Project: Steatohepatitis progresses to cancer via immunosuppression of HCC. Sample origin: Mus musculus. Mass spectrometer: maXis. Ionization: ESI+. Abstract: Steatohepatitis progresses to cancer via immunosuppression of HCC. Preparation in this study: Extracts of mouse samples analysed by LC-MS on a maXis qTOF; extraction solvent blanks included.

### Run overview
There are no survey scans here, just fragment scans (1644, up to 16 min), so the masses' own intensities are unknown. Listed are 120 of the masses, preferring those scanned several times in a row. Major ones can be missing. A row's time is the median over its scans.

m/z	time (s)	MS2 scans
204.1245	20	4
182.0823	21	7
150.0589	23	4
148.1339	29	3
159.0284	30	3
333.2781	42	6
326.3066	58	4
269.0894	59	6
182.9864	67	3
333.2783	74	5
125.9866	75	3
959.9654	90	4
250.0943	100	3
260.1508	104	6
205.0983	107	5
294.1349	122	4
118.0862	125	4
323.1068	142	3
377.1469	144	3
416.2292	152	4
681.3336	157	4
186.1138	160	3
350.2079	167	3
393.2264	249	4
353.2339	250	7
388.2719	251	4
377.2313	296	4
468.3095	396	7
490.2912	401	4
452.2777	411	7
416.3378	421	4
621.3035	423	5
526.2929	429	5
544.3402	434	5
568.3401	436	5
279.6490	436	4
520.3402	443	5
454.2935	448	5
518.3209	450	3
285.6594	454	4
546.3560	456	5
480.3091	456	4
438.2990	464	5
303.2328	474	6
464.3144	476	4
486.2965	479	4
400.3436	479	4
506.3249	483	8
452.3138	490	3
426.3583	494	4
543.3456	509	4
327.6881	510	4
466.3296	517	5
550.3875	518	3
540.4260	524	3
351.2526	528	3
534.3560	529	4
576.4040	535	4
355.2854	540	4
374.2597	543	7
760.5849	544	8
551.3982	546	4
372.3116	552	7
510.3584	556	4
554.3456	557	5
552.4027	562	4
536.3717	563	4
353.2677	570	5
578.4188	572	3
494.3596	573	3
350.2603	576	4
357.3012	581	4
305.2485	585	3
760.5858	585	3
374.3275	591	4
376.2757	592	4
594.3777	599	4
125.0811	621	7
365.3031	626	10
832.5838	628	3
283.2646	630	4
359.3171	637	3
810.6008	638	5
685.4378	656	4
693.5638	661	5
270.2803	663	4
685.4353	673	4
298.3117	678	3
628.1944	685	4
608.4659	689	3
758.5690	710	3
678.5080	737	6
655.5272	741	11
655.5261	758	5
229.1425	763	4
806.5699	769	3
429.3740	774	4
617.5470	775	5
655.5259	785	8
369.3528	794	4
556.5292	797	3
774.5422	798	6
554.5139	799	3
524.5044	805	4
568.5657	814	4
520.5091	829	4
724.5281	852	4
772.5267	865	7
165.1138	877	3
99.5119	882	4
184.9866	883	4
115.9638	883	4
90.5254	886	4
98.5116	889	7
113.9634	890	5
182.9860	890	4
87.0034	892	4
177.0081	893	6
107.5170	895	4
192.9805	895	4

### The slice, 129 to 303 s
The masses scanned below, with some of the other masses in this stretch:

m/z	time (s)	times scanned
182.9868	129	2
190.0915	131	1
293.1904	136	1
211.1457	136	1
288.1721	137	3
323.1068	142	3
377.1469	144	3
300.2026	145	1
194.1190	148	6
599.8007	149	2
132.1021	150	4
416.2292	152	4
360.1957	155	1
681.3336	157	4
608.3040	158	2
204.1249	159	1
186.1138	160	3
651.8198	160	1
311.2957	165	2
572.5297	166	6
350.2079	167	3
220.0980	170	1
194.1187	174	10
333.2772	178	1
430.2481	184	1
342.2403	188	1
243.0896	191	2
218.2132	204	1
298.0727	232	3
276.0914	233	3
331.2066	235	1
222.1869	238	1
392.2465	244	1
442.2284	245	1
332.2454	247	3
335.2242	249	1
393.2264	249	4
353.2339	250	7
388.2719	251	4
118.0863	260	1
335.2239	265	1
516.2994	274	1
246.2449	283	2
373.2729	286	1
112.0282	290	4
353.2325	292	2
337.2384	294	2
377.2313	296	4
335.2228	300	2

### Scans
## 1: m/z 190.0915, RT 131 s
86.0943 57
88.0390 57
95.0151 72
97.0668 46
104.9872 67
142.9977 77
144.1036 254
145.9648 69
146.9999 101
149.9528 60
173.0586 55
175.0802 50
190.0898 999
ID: No annotation.

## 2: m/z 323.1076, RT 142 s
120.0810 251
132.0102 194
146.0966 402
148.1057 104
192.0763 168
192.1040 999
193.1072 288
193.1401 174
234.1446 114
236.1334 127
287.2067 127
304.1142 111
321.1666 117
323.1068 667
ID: Low-mass fragments fit 146.0966 C10H12N+, 120.0810 C8H10N+. Possible markers: 120.0810 (phenylalanine immonium).

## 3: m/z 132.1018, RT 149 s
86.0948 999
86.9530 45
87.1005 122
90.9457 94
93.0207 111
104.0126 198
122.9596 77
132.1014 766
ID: Ion formula C6H14NO2+; adduct and structure open.

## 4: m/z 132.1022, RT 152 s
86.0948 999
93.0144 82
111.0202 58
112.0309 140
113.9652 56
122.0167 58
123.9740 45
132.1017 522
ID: Ion formula C6H14NO2+; adduct and structure open. A better scan would help confirm this.

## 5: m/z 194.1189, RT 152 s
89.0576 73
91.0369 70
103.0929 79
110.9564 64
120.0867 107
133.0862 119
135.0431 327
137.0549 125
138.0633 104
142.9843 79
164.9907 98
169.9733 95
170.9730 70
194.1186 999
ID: Ion formula C11H16NO2+; adduct and structure open. A better scan would help confirm this.

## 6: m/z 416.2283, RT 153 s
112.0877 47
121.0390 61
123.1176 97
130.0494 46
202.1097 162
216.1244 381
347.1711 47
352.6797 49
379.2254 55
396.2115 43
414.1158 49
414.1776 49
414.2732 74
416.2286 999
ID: Ion formula C20H34NO8+; adduct and structure open. A better scan would help confirm this.

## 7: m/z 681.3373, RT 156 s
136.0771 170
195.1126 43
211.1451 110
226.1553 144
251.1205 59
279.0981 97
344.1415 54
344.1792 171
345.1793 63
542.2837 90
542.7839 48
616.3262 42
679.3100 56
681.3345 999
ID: Unknown.

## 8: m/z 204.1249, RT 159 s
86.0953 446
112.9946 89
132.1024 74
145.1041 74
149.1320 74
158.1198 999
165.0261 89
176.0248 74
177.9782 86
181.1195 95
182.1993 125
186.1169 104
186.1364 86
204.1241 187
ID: Ion formula probably C10H14N5+. A better scan would help confirm this.

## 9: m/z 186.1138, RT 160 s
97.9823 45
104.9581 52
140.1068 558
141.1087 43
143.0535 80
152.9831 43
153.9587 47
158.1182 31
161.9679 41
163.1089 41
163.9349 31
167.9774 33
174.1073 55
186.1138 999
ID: Likely formula C9H15NO3 ([M+H]+, ion C9H16NO3+). A better scan would help confirm this.
Annotated peaks: 140.1068 = C8H14NO+ loss of CH2O2; 158.1182 = C8H16NO2+ loss of CO; 186.1138 = C9H16NO3+ precursor

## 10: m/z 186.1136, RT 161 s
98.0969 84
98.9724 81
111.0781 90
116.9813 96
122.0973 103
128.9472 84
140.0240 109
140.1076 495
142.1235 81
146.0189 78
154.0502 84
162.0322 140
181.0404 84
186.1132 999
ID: Ion formula C9H16NO3+; adduct and structure open. A better scan would help confirm this.

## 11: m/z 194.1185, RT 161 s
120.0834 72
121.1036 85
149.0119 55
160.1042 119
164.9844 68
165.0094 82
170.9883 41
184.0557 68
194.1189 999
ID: Ion formula probably C11H16NO2+. A better scan would help confirm this.

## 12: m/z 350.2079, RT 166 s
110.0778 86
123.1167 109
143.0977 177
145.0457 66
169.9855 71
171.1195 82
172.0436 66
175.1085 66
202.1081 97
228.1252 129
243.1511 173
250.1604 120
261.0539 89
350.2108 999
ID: Ion formula probably C18H28N3O4+. A better scan would help confirm this.

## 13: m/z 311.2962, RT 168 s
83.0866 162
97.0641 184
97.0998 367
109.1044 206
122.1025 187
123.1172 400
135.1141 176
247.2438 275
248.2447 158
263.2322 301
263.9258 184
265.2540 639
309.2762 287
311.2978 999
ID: Neutral losses: C2H6O to 265.2540. Low-mass fragments fit 123.1172 C9H15+, 83.0866 C6H11+.

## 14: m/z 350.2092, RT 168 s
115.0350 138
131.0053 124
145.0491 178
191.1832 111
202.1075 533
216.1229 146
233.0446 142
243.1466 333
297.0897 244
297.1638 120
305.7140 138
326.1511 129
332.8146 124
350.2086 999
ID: Ion formula probably C18H28N3O4+. A better scan would help confirm this.

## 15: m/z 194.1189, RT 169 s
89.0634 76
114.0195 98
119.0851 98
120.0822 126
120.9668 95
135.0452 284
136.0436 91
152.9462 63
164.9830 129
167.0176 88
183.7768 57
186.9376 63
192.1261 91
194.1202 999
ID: Neutral losses: C3H9N to 135.0452. Low-mass fragments fit 119.0851 C9H11+.

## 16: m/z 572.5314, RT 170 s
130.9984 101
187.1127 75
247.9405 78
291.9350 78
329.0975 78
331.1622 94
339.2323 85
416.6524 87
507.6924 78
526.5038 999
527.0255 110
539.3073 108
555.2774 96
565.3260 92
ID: Not annotated.

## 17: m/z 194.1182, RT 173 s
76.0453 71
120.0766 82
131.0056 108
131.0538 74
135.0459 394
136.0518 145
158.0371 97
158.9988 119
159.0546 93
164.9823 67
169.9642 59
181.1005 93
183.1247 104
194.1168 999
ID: Ion formula probably C11H16NO2+.

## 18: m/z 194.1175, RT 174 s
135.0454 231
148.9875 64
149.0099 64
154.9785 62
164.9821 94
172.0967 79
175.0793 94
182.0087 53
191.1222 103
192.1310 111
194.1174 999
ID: Ion formula probably C11H16NO2+.

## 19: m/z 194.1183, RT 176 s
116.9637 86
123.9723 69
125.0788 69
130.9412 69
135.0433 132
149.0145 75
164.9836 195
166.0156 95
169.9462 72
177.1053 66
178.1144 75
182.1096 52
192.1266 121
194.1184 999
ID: Ion formula probably C11H16NO2+. A better scan would help confirm this.

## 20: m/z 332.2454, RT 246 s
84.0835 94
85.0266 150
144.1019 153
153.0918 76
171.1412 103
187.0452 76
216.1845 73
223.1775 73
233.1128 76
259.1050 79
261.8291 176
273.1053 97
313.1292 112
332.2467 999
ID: Unknown.

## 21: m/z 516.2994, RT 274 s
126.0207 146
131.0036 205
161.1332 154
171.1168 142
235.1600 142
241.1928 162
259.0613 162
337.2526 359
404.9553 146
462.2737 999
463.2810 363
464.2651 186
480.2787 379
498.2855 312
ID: Ion formula C26H46NO7S+; adduct and structure open.

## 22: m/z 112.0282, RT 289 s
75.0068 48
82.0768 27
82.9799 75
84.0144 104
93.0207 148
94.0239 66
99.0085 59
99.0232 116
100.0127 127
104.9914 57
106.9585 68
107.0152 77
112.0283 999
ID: Not annotated.

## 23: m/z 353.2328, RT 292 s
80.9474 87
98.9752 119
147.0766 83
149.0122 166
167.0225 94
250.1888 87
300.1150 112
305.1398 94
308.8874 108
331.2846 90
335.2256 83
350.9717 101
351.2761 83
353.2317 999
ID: Ion formula probably C20H33O5+.

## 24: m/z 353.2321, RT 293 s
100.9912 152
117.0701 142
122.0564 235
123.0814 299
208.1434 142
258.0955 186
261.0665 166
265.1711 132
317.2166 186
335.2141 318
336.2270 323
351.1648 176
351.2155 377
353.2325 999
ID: Ion formula probably C20H33O5+. A better scan would help confirm this.

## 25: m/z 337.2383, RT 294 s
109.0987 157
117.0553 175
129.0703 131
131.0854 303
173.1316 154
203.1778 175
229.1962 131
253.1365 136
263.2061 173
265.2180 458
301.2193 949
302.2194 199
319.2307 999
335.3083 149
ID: Ion formula C20H33O4+; adduct and structure open. A better scan would help confirm this.

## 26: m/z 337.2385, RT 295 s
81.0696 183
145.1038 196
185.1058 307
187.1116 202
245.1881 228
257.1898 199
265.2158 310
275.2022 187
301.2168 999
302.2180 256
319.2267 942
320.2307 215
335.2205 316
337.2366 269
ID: Likely formula C20H32O4 ([M+H]+, ion C20H33O4+).

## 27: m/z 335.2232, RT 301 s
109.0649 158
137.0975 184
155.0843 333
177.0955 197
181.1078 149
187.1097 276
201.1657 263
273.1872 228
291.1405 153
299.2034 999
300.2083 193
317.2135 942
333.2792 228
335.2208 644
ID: Ion formula probably C20H31O4+. This ion alone may not settle the call.

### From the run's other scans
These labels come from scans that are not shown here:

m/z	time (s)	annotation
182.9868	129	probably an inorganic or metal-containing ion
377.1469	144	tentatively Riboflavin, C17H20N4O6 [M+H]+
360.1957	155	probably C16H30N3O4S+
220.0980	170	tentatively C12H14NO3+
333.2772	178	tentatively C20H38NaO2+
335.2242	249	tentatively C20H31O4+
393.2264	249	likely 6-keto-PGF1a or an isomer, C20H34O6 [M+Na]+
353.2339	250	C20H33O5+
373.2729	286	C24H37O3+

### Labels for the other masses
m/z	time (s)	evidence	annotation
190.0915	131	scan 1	unlabelled
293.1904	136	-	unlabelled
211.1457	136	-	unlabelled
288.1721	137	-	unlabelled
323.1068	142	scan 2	unlabelled
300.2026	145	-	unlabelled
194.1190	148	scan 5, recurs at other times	probably C11H16NO2+ (perhaps background, or a peak's tail)
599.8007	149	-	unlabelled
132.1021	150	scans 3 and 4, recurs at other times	probably C6H14NO2+ (perhaps background, or a peak's tail)
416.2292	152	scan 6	probably C20H34NO8+
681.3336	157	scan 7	unlabelled
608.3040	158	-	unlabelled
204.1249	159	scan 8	tentatively C10H14N5+
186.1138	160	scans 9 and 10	probably C9H15NO3 [M+H]+
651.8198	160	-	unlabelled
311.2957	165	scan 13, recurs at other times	unlabelled (perhaps background, or a peak's tail)
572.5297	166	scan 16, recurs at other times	unlabelled (perhaps background, or a peak's tail)
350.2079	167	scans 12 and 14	tentatively C18H28N3O4+
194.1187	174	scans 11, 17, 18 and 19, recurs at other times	tentatively C11H16NO2+ (perhaps background, or a peak's tail)
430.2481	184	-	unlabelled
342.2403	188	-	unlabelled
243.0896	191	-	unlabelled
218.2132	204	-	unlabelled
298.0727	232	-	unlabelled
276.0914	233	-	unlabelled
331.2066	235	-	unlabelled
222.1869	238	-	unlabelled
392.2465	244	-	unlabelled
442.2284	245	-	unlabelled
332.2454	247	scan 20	unlabelled
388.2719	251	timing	probably [M+NH4]+ of the molecule that gives 393.2264 (likely 6-keto-PGF1a or an isomer)
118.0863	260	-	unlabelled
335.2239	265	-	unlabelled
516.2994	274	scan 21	probably C26H46NO7S+
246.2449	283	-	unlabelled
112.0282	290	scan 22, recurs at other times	unlabelled (perhaps background, or a peak's tail)
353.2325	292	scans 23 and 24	tentatively C20H33O5+
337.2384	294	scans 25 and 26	probably C20H32O4 [M+H]+
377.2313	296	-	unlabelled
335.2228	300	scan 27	tentatively C20H31O4+

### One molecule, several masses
- At 249 s, 2 masses probably come from one molecule, likely 6-keto-PGF1a or an isomer (C20H34O6): 393.2264 [M+Na]+ and 388.2719 [M+NH4]+.